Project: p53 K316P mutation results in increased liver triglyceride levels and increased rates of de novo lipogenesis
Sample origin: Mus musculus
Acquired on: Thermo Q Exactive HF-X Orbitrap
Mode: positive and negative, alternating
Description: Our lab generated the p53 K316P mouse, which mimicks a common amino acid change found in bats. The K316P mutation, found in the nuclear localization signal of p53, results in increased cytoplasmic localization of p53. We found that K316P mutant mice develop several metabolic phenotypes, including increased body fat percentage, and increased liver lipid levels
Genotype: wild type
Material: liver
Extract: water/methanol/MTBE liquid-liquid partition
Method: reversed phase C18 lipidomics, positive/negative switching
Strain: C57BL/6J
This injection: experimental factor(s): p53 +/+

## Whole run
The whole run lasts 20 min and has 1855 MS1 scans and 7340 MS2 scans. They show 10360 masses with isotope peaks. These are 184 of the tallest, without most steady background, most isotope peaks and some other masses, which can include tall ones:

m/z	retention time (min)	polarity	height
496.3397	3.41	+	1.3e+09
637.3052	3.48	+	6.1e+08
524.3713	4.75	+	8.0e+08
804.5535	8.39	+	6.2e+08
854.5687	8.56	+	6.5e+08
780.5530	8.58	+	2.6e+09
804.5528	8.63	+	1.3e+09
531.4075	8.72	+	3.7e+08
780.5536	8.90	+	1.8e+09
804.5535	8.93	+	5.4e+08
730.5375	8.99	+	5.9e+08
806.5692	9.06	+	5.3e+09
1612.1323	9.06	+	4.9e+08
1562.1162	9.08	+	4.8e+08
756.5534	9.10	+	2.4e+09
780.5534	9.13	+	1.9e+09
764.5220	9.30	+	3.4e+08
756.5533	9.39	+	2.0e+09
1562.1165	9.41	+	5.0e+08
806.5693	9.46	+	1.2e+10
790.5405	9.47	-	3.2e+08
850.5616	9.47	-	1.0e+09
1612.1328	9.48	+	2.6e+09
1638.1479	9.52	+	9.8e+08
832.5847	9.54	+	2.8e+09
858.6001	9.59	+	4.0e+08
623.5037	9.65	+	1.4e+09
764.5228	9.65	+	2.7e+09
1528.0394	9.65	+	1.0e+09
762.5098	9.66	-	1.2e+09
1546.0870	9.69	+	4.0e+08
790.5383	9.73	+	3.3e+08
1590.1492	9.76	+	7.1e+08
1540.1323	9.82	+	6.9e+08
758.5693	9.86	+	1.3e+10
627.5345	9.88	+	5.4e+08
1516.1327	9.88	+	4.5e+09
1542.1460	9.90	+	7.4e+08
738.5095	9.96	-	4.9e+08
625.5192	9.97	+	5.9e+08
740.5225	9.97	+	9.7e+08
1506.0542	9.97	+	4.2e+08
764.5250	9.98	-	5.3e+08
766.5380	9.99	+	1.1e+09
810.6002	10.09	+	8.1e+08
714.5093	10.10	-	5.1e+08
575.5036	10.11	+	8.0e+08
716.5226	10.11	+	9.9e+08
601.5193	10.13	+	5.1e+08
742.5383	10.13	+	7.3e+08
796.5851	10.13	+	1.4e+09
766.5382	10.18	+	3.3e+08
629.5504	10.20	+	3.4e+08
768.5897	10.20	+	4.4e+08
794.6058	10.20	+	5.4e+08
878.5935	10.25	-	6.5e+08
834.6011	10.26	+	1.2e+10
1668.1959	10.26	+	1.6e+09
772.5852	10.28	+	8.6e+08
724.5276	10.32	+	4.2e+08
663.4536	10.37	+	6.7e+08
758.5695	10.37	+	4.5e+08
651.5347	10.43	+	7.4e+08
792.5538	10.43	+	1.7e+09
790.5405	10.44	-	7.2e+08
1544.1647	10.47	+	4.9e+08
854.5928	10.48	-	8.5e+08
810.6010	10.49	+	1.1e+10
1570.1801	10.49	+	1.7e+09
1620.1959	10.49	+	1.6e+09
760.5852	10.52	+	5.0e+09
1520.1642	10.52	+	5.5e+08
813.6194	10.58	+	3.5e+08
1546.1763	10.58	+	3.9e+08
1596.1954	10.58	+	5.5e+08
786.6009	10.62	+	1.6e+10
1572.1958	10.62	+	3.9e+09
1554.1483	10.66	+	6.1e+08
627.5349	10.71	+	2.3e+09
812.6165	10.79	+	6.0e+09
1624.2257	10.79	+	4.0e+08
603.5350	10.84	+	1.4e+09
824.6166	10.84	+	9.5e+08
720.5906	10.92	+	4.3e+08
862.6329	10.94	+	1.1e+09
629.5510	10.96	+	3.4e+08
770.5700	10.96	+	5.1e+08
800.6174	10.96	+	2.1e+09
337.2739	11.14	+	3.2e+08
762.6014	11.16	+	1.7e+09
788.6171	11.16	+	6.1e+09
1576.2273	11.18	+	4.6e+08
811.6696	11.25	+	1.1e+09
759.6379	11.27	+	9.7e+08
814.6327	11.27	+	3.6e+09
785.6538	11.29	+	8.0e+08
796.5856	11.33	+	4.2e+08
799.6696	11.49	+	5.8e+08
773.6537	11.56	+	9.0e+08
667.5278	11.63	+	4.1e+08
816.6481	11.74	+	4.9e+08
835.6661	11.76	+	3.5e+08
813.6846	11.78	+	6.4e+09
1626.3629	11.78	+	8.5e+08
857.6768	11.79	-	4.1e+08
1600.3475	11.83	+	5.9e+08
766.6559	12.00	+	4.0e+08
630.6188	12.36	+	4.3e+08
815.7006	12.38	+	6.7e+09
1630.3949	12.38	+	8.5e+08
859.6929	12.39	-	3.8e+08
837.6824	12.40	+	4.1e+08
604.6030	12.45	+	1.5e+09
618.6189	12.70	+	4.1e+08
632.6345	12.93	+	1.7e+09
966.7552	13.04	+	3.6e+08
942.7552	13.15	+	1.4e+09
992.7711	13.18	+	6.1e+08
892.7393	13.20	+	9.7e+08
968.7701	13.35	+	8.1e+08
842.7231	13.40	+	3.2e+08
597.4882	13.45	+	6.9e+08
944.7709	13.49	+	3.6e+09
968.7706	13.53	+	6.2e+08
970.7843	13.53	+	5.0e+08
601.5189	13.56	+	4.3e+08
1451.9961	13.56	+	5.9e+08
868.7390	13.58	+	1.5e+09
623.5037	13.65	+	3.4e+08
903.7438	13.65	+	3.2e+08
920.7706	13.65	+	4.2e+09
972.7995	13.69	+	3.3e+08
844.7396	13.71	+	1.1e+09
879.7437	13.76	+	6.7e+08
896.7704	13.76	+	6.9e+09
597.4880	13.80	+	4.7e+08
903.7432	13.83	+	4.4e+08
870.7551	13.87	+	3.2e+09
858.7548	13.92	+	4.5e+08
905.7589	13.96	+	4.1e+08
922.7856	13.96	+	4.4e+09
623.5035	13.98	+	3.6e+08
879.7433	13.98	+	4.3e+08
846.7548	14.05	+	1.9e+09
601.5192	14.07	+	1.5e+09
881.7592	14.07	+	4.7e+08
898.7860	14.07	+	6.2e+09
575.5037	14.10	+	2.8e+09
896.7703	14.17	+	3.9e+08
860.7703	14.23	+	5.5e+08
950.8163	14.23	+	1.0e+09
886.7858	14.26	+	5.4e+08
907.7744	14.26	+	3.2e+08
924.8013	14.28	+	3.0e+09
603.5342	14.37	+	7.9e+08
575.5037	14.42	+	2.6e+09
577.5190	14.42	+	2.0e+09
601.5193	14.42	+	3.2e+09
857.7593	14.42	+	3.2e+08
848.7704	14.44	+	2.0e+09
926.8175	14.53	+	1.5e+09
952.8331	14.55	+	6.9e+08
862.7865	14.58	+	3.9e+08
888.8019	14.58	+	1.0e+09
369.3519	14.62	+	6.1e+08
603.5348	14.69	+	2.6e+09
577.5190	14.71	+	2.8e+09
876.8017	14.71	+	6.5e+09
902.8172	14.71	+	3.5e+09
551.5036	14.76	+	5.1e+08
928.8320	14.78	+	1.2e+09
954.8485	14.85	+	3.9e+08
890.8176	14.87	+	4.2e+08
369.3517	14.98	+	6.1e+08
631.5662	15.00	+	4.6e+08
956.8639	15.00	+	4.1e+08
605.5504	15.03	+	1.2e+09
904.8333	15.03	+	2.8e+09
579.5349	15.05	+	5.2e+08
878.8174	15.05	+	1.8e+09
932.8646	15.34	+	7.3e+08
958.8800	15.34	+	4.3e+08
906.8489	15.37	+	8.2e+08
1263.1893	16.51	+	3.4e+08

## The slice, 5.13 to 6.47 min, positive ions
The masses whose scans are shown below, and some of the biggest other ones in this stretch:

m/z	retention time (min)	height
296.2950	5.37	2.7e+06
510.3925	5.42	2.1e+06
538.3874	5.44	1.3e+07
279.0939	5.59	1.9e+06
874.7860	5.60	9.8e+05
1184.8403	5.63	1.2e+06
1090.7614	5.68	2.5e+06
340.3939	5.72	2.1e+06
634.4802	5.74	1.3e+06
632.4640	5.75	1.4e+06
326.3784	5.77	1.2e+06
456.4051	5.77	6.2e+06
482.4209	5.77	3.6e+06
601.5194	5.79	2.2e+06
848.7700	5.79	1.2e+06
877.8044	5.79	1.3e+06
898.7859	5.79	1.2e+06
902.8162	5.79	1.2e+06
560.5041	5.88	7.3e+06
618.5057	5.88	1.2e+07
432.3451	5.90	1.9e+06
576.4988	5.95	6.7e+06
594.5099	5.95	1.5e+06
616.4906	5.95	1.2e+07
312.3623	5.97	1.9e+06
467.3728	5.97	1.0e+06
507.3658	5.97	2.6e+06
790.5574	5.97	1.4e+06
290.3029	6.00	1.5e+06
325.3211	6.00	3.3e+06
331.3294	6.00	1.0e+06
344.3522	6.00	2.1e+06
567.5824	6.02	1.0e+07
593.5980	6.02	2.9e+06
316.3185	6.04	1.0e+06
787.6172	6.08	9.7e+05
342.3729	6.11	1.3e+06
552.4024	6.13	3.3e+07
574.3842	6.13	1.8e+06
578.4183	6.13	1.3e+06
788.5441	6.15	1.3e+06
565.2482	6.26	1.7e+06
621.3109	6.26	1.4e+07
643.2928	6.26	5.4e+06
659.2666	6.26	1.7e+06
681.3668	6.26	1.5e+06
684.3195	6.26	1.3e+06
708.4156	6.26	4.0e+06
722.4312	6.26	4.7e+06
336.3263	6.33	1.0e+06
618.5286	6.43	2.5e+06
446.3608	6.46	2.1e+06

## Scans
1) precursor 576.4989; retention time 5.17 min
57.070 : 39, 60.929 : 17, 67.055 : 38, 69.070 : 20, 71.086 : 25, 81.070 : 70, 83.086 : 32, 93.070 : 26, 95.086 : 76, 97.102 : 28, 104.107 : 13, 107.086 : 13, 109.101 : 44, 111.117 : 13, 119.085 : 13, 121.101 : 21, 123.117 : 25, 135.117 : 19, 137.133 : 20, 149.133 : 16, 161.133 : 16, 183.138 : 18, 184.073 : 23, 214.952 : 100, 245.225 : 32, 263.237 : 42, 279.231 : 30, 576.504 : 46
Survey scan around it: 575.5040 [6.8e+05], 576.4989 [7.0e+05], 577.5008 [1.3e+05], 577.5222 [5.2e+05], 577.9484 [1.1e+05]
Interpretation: Ion C36H66NO4+, likely [M+NH4]+ of C36H62O4; structure open.
Fragment ions: 57.070 = C4H9+ | 67.055 = C5H7+ | 69.070 = C5H9+ | 71.086 = C5H11+ | 81.070 = C6H9+ | 83.086 = C6H11+ | 93.070 = C7H9+ | 95.086 = C7H11+ | 97.102 = C7H13+ | 107.086 = C8H11+ | 109.101 = C8H13+ | 111.117 = C8H15+ | 121.101 = C9H13+ | 123.117 = C9H15+ | 135.117 = C10H15+ | 137.133 = C10H17+ | 149.133 = C11H17+ | 161.133 = C12H17+ | 183.138 = C11H19O2+ | 576.504 = C36H66NO4+ (precursor)

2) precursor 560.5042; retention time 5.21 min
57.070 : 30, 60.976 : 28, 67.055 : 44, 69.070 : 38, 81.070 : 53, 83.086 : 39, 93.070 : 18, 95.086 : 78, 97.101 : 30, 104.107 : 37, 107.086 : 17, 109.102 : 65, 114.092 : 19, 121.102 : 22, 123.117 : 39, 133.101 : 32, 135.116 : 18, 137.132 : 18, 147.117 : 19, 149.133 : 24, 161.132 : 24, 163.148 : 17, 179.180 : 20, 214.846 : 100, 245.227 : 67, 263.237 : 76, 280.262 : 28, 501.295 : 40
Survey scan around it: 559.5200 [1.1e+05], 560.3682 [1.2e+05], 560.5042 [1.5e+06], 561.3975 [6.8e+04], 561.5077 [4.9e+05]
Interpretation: The ion is C36H66NO3+.
Fragment ions: 57.070 = C4H9+ | 67.055 = C5H7+ | 69.070 = C5H9+ | 81.070 = C6H9+ | 83.086 = C6H11+ | 93.070 = C7H9+ | 95.086 = C7H11+ | 97.101 = C7H13+ | 104.107 = C5H14NO+ | 107.086 = C8H11+ | 109.102 = C8H13+ | 114.092 = C6H12NO+ | 121.102 = C9H13+ | 123.117 = C9H15+ | 133.101 = C10H13+ | 137.132 = C10H17+ | 147.117 = C11H15+ | 149.133 = C11H17+ | 161.132 = C12H17+ | 179.180 = C13H23+ | 245.227 = C18H29+ | 263.237 = C18H31O+

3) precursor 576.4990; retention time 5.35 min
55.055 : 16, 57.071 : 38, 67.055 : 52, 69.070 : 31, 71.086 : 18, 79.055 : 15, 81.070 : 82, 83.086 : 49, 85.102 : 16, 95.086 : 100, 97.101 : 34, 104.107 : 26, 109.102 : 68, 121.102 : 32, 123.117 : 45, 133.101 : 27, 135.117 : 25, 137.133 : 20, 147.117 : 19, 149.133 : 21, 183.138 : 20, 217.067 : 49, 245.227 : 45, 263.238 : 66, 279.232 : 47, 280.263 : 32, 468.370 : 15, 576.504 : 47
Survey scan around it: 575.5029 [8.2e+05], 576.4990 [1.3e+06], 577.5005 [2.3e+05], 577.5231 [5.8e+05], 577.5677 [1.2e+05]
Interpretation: Ion formula probably C36H66NO4+.
Fragment ions: 55.055 = C4H7+ | 57.071 = C4H9+ | 67.055 = C5H7+ | 69.070 = C5H9+ | 71.086 = C5H11+ | 79.055 = C6H7+ | 81.070 = C6H9+ | 83.086 = C6H11+ | 85.102 = C6H13+ | 95.086 = C7H11+ | 97.101 = C7H13+ | 109.102 = C8H13+ | 121.102 = C9H13+ | 123.117 = C9H15+ | 133.101 = C10H13+ | 135.117 = C10H15+ | 137.133 = C10H17+ | 147.117 = C11H15+ | 149.133 = C11H17+ | 183.138 = C11H19O2+ | 245.227 = C18H29+ | 263.238 = C18H31O+ | 279.232 = C18H31O2+ | 576.504 = C36H66NO4+ (precursor)

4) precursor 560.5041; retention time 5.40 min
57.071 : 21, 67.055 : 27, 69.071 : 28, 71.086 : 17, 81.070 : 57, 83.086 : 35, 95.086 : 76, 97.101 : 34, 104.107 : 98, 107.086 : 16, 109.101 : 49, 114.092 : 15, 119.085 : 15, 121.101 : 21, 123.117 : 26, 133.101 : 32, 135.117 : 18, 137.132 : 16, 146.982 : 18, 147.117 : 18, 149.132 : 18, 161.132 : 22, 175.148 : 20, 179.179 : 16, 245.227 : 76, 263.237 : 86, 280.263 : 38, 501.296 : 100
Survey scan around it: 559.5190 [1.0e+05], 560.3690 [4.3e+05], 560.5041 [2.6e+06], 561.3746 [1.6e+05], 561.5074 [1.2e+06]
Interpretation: The ion is C36H66NO3+.
Fragment ions: 57.071 = C4H9+ | 67.055 = C5H7+ | 69.071 = C5H9+ | 71.086 = C5H11+ | 81.070 = C6H9+ | 83.086 = C6H11+ | 95.086 = C7H11+ | 97.101 = C7H13+ | 104.107 = C5H14NO+ | 107.086 = C8H11+ | 109.101 = C8H13+ | 114.092 = C6H12NO+ | 119.085 = C9H11+ | 121.101 = C9H13+ | 123.117 = C9H15+ | 133.101 = C10H13+ | 135.117 = C10H15+ | 137.132 = C10H17+ | 147.117 = C11H15+ | 149.132 = C11H17+ | 161.132 = C12H17+ | 175.148 = C13H19+ | 245.227 = C18H29+ | 263.237 = C18H31O+

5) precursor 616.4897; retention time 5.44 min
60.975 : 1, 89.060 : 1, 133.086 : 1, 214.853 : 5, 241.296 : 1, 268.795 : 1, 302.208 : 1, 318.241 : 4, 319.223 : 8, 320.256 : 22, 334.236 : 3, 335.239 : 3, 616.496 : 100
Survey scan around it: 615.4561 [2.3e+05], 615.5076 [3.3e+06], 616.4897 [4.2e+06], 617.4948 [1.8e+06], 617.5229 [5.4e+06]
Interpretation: Formula candidates: C33H66N3O7+ 0.12. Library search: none.

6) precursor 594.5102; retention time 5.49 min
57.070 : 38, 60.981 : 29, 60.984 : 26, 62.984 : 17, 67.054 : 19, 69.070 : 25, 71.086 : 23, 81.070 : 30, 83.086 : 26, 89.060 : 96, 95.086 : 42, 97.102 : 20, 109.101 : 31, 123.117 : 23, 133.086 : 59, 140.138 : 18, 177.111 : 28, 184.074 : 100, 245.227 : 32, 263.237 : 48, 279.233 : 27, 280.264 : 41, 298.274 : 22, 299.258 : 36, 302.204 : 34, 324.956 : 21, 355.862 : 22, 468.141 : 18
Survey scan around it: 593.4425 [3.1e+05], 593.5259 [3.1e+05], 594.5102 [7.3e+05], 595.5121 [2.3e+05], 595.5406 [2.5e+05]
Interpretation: Low-mass fragments fit 123.117 C9H15+, 97.102 C7H13+, 95.086 C7H11+, 89.060 C4H9O2+, 83.086 C6H11+, 81.070 C6H9+, 71.086 C5H11+, 69.070 C5H9+, 67.054 C5H7+, 57.070 C4H9+. Commonly read as 89.060 (polyethylene glycol unit), though other structures fit. No confident formula. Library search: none.

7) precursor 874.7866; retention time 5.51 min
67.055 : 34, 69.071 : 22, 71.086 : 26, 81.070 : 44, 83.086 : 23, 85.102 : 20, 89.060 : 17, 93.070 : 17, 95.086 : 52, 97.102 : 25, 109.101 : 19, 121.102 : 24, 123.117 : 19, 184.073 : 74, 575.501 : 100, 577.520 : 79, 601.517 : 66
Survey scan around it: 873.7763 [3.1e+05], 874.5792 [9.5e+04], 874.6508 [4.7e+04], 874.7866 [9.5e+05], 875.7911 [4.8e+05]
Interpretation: Low-mass fragments fit 123.117 C9H15+, 121.102 C9H13+, 109.101 C8H13+, 97.102 C7H13+, 95.086 C7H11+, 93.070 C7H9+, 89.060 C4H9O2+, 85.102 C6H13+, 83.086 C6H11+, 81.070 C6H9+, 71.086 C5H11+, 69.071 C5H9+, 67.055 C5H7+. Commonly read as 89.060 (polyethylene glycol unit), though other structures fit. No confident formula. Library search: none.

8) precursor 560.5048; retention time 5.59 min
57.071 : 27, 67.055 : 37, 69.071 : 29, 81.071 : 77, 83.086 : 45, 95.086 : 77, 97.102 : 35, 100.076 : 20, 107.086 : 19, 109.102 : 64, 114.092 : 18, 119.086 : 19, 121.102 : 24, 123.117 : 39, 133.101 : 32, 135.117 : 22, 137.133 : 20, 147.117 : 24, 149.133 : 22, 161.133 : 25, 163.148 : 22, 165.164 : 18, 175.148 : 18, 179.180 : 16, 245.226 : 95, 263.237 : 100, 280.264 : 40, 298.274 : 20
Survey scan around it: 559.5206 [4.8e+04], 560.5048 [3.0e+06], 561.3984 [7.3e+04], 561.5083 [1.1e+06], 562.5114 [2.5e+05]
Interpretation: The ion is C36H66NO3+.
Fragment ions: 57.071 = C4H9+ | 67.055 = C5H7+ | 69.071 = C5H9+ | 81.071 = C6H9+ | 83.086 = C6H11+ | 95.086 = C7H11+ | 97.102 = C7H13+ | 100.076 = C5H10NO+ | 107.086 = C8H11+ | 109.102 = C8H13+ | 114.092 = C6H12NO+ | 119.086 = C9H11+ | 121.102 = C9H13+ | 123.117 = C9H15+ | 133.101 = C10H13+ | 135.117 = C10H15+ | 137.133 = C10H17+ | 147.117 = C11H15+ | 149.133 = C11H17+ | 161.133 = C12H17+ | 163.148 = C12H19+ | 165.164 = C12H21+ | 175.148 = C13H19+ | 179.180 = C13H23+ | 263.237 = C18H31O+ | 280.264 = C18H34NO+ | 298.274 = C18H36NO2+

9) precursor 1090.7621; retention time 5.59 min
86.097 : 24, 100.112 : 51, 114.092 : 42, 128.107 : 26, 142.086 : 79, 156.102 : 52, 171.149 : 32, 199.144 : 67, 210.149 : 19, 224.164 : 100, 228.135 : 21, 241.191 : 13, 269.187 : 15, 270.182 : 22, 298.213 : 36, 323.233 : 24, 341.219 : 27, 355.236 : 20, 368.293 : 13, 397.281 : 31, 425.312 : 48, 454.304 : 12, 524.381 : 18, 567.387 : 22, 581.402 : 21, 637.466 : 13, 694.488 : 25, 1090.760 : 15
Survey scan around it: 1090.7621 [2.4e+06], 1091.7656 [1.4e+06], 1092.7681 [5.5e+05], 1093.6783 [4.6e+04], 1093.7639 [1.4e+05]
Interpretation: Ion C55H100N11O11+, likely [M+H]+ of C55H99N11O11; structure open.
Candidates for C55H99N11O11 [M+H]+, with the chance of each: CCC1NC(=O)CN(C)C(=O)C(C(C)C)N(C)C(=O)C(CC(C)C)N(C)C(=O)C(CC(C)C)N(C)C(=O)C(C)NC(=O)C(C)NC(=O)C(CC(C)C)N(C)C(=O)C(C(C)C)NC(=O)C(CC(C)C)N(C)C(=O)CN(C)C1=O: 17% | not listed: 83%
Fragment ions: 86.097 = C5H12N+ | 100.112 = C6H14N+ | 114.092 = C6H12NO+ | 128.107 = C7H14NO+ | 142.086 = C7H12NO2+ | 156.102 = C8H14NO2+ | 171.149 = C9H19N2O+ | 199.144 = C10H19N2O2+ | 210.149 = C12H20NO2+ | 224.164 = C13H22NO2+ | 228.135 = C10H18N3O3+ | 269.187 = C14H25N2O3+ | 270.182 = C13H24N3O3+ | 298.213 = C15H28N3O3+ | 368.293 = C20H38N3O3+ | 1090.760 = C55H100N11O11+ (precursor)

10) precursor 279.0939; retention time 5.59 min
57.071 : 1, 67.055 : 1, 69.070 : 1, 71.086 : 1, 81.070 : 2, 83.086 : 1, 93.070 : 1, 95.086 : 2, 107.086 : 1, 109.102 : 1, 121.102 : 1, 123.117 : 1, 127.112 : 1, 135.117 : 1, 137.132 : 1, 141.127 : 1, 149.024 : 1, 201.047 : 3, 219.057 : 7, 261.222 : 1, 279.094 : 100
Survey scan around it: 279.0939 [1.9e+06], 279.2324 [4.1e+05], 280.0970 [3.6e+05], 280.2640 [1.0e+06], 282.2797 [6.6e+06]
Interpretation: The ion is C18H16OP+.

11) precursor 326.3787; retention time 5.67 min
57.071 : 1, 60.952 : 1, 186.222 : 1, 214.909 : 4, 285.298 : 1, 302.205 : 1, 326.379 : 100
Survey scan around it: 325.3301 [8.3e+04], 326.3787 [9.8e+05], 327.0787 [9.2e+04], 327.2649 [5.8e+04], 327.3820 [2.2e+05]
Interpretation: Ion formula probably C22H48N+.

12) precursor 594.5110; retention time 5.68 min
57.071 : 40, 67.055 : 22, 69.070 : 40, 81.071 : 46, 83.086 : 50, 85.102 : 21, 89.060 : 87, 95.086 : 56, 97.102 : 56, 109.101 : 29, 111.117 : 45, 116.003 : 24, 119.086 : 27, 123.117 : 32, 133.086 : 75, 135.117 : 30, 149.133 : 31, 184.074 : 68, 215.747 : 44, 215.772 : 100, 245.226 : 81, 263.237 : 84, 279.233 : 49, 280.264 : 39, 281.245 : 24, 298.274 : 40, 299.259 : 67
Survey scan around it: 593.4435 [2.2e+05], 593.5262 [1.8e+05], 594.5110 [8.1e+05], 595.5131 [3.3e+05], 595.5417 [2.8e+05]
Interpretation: Low-mass fragments fit 149.133 C11H17+, 135.117 C10H15+, 133.086 C6H13O3+, 123.117 C9H15+, 119.086 C9H11+, 111.117 C8H15+, 109.101 C8H13+, 97.102 C7H13+, 95.086 C7H11+, 89.060 C4H9O2+, 85.102 C6H13+, 83.086 C6H11+, 81.071 C6H9+, 69.070 C5H9+, 67.055 C5H7+, 57.071 C4H9+. Commonly read as 133.086 (polyethylene glycol unit), 89.060 (polyethylene glycol unit), though other structures fit. No confident formula. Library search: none.

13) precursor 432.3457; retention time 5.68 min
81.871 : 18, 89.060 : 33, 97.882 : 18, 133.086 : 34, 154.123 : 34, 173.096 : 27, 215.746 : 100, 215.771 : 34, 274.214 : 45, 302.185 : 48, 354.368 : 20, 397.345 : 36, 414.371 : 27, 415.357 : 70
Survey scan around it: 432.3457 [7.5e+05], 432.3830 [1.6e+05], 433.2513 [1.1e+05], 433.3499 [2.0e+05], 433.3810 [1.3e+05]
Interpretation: Low-mass fragments fit 154.123 C9H16NO+, 89.060 C4H9O2+. Commonly read as 89.060 (polyethylene glycol unit), though other structures fit. No confident formula. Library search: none.

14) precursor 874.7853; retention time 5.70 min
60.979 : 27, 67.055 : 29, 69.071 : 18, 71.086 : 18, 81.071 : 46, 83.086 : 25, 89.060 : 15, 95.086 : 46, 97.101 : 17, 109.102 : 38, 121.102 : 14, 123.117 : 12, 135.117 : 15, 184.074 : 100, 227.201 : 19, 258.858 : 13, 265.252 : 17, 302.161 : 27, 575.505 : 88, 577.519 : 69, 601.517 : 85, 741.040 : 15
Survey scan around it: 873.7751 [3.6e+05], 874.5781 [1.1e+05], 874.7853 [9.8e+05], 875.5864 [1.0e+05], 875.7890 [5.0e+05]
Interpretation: Precursor ion composition C55H104NO6+; no structure assigned.
Fragment ions: 67.055 = C5H7+ | 69.071 = C5H9+ | 71.086 = C5H11+ | 81.071 = C6H9+ | 83.086 = C6H11+ | 95.086 = C7H11+ | 97.101 = C7H13+ | 109.102 = C8H13+ | 121.102 = C9H13+ | 123.117 = C9H15+ | 135.117 = C10H15+ | 227.201 = C14H27O2+ | 302.161 = C14H24NO6+ | 575.505 = C37H67O4+

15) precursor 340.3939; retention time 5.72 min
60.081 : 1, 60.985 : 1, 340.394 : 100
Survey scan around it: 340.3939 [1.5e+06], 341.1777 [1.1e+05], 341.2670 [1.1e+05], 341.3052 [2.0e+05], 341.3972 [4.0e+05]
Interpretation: Ion formula probably C23H50N+.
Fragment ions: 60.081 = C3H10N+ | 340.394 = C23H50N+ (precursor)

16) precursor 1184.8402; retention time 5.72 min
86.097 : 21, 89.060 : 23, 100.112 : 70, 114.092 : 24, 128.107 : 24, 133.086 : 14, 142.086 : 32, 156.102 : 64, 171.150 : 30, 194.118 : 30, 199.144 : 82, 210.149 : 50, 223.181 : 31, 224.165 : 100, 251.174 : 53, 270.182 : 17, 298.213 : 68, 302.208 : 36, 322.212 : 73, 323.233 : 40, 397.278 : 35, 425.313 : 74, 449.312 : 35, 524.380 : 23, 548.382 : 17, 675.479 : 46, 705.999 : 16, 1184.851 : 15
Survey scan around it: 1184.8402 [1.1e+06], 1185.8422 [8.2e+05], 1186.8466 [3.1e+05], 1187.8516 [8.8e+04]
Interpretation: [M+H]+ of C62H109N11O11; a weak lead is CC=CCC(C)C=C1C(=O)NC(CC)C(=O)N(C)CC(=O)N(C)C(CC(C)C)C(=O)NC(C(C)C)C(=O)N(C)C(CC(C)C)C(=O)NC(C)C(=O)NC(C)C(=O)N(C)C(CC(C)C)C(=O)N(C)C(CC(C)C)C(=O)N(C)C(C(C)C)C(=O)N1C or something close to it.
Candidates, with the chance of each: CC=CCC(C)C=C1C(=O)NC(CC)C(=O)N(C)CC(=O)N(C)C(CC(C)C)C(=O)NC(C(C)C)C(=O)N(C)C(CC(C)C)C(=O)NC(C)C(=O)NC(C)C(=O)N(C)C(CC(C)C)C(=O)N(C)C(CC(C)C)C(=O)N(C)C(C(C)C)C(=O)N1C as [M+H]+: 21% | CC=CCC(C)C1CC(C)C2C(=O)N(C)C1C(=O)NC(CC)C(=O)N(C)CC(=O)N(C)C(CC(C)C)C(=O)NC(C(C)C)C(=O)N(C)C(CC(C)C)C(=O)NC(C)C(=O)NC(C)C(=O)N(C)C(CC(C)C)C(=O)N(C)C(CC(C)C)C(=O)N2C as [M+H]+: 5% | Isocyclosporin A, CC=CCC(C)C1OC(=O)C(C(C)C)N(C)C(=O)C(CC(C)C)N(C)C(=O)C(CC(C)C)N(C)C(=O)C(C)NC(=O)C(C)NC(=O)C(CC(C)C)N(C)C(=O)C(C(C)C)NC(=O)C(CC(C)C)N(C)C(=O)CN(C)C(=O)C(CC)NC(=O)C1NC as [M+H-H2O]+: 3% | not listed: 71%
Fragment ions: 86.097 = C5H12N+ | 100.112 = C6H14N+ | 114.092 = C6H12NO+ | 128.107 = C7H14NO+ | 142.086 = C7H12NO2+ | 156.102 = C8H14NO2+ | 171.150 = C9H19N2O+ | 194.118 = C11H16NO2+ | 199.144 = C10H19N2O2+ | 210.149 = C12H20NO2+ | 223.181 = C13H23N2O+ | 224.165 = C13H22NO2+ | 251.174 = C10H19N8+ | 270.182 = C13H24N3O3+ | 298.213 = C15H28N3O3+ | 302.208 = C14H28N3O4+ | 322.212 = C13H24N9O+ | 1184.851 = C62H110N11O11+ (precursor)

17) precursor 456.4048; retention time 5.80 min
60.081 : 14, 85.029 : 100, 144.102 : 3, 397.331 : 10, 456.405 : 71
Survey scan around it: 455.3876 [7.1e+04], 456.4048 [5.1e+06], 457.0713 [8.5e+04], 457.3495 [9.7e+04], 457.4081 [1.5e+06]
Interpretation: Fragments are those of a acylcarnitine. Mass fits CAR 20:0, C27H53NO4, as [M+H]+.
Fragment ions: 60.081 = C3H10N+ | 85.029 = C4H5O2+ | 456.405 = C27H54NO4+ (precursor)

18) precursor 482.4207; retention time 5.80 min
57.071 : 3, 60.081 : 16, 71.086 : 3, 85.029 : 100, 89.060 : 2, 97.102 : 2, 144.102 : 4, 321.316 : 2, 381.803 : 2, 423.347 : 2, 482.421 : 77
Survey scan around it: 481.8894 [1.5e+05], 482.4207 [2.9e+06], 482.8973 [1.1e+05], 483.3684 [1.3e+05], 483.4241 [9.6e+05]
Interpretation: CAR 22:1, C29H55NO4, [M+H]+; acylcarnitine by its class-specific fragments.
Fragment ions: 60.081 = C3H10N+ | 85.029 = C4H5O2+ | 482.421 = C29H56NO4+ (precursor)

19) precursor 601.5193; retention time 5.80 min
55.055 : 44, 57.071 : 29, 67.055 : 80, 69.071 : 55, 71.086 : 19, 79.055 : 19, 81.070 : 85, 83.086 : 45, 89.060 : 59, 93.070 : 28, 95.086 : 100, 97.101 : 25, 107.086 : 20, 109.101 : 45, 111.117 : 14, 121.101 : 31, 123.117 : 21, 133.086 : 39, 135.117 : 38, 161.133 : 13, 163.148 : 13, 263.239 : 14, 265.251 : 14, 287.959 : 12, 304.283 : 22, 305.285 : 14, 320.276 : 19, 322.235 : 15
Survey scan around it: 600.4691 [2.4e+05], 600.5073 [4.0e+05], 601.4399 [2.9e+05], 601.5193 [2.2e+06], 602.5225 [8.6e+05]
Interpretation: The ion is C39H69O4+. Class: Glycerolipids.
Fragment ions: 55.055 = C4H7+ | 57.071 = C4H9+ | 67.055 = C5H7+ | 69.071 = C5H9+ | 71.086 = C5H11+ | 79.055 = C6H7+ | 81.070 = C6H9+ | 83.086 = C6H11+ | 93.070 = C7H9+ | 95.086 = C7H11+ | 97.101 = C7H13+ | 107.086 = C8H11+ | 109.101 = C8H13+ | 111.117 = C8H15+ | 121.101 = C9H13+ | 123.117 = C9H15+ | 135.117 = C10H15+ | 161.133 = C12H17+ | 163.148 = C12H19+ | 263.239 = C18H31O+ | 305.285 = C21H37O+

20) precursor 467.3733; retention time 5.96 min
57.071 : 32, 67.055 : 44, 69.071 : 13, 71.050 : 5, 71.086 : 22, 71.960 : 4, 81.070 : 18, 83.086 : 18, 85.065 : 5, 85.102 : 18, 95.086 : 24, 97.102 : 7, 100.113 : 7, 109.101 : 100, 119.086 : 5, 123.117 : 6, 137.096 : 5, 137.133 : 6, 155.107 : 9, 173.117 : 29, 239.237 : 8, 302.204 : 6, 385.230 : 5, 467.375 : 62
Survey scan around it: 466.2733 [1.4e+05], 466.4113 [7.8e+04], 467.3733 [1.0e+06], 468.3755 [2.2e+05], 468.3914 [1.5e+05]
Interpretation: Ion formula probably C28H51O5+.
Fragment ions: 57.071 = C4H9+ | 67.055 = C5H7+ | 69.071 = C5H9+ | 71.050 = C4H7O+ | 71.086 = C5H11+ | 81.070 = C6H9+ | 83.086 = C6H11+ | 85.065 = C5H9O+ | 85.102 = C6H13+ | 95.086 = C7H11+ | 97.102 = C7H13+ | 109.101 = C8H13+ | 119.086 = C9H11+ | 123.117 = C9H15+ | 137.096 = C9H13O+ | 137.133 = C10H17+ | 155.107 = C9H15O2+ | 173.117 = C9H17O3+ | 239.237 = C16H31O+ | 467.375 = C28H51O5+ (precursor)

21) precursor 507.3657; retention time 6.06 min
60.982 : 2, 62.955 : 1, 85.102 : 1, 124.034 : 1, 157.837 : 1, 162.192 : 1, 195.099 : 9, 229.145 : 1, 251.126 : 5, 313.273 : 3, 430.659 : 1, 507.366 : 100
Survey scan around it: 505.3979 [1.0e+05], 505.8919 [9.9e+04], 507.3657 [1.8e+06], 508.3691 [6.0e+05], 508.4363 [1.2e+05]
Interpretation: Ion formula probably C28H52NaO6+.
Fragment ions: 85.102 = C6H13+ | 195.099 = C9H16NaO3+ | 251.126 = C12H20NaO4+ | 507.366 = C28H52NaO6+ (precursor)

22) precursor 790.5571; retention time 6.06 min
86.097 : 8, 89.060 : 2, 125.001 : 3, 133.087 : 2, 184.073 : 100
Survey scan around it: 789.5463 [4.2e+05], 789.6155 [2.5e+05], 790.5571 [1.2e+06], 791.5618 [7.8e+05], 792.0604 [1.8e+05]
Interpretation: Ion C42H81NO10P+, likely [M+H]+ of C42H80NO10P; structure open.
Fragment ions: 86.097 = C5H12N+ | 184.073 = C5H15NO4P+

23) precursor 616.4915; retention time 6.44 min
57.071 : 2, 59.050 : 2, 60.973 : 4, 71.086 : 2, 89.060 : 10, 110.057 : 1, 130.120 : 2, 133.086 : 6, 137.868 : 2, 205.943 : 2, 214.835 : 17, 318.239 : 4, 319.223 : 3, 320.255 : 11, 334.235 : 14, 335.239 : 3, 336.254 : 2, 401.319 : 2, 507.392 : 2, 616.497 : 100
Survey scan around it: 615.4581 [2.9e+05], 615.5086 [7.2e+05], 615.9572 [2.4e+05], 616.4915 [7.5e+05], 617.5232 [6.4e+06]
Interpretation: Low-mass fragments fit 133.086 C6H13O3+, 89.060 C4H9O2+, 71.086 C5H11+, 57.071 C4H9+. Commonly read as 133.086 (polyethylene glycol unit), 89.060 (polyethylene glycol unit), though other structures fit. No confident formula. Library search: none.

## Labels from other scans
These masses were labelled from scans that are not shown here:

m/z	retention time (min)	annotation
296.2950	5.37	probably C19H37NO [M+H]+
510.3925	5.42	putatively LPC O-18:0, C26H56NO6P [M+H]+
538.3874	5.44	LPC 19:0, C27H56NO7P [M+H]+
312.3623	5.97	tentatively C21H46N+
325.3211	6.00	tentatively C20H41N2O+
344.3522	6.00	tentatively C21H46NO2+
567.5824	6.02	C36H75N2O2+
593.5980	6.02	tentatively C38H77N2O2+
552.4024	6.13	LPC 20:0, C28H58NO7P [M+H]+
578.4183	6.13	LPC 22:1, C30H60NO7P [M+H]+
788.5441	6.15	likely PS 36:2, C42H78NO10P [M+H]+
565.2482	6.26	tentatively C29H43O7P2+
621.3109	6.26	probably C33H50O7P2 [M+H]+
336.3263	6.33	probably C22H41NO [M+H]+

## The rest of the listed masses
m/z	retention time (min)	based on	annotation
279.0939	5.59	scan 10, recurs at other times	probably C18H16OP+ (perhaps background, or a peak's tail)
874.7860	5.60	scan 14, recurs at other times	C55H104NO6+ (perhaps background, or a peak's tail)
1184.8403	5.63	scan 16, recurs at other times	tentatively CC=CCC(C)C=C1C(=O)NC(CC)C(=O)N(C)CC(=O)N(C)C(CC(C)C)C(=O)NC(C(C)C)C(=O)N(C)C(CC(C)C)C(=O)NC(C)C(=O)NC(C)C(=O)N(C)C(CC(C)C)C(=O)N(C)C(CC(C)C)C(=O)N(C)C(C(C)C)C(=O)N1C or an isomer, C62H109N11O11 [M+H]+ (perhaps background, or a peak's tail)
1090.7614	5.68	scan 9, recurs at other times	probably C55H99N11O11 [M+H]+ (perhaps background, or a peak's tail)
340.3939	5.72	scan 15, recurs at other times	tentatively C23H50N+ (perhaps background, or a peak's tail)
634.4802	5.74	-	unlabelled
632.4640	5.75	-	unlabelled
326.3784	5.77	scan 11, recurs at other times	tentatively C22H48N+ (perhaps background, or a peak's tail)
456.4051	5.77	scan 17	CAR 20:0, C27H53NO4 [M+H]+
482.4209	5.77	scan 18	CAR 22:1, C29H55NO4 [M+H]+
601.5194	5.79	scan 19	C39H69O4+
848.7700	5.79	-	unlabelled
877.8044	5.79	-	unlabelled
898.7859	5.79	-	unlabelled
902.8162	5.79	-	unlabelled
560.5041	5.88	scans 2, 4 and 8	C36H66NO3+
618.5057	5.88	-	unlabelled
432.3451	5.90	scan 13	unlabelled
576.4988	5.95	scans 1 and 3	probably C36H62O4 [M+NH4]+
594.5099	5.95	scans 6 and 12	unlabelled
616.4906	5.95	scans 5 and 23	unlabelled
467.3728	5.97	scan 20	tentatively C28H51O5+
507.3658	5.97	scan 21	tentatively C28H52NaO6+
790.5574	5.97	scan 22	probably C42H80NO10P [M+H]+
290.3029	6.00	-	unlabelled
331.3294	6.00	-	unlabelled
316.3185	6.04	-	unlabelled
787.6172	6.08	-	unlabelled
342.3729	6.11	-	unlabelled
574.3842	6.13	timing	probably [M+Na]+ of the molecule that gives 552.4024 (LPC 20:0)
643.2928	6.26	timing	probably [M+Na]+ of the molecule that gives 621.3109 (C33H50O7P2)
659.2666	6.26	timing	probably [M+K]+ of the molecule that gives 621.3109 (C33H50O7P2)
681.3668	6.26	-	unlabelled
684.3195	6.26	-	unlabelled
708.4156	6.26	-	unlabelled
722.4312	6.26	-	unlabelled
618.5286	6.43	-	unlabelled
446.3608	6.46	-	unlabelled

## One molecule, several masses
- At 6.13 min, 2 masses probably come from one molecule, LPC 20:0 (C28H58NO7P): 552.4024 [M+H]+ and 574.3842 [M+Na]+.
- At 6.26 min, 3 masses probably come from one molecule, C33H50O7P2: 621.3109 [M+H]+, 643.2928 [M+Na]+ and 659.2666 [M+K]+.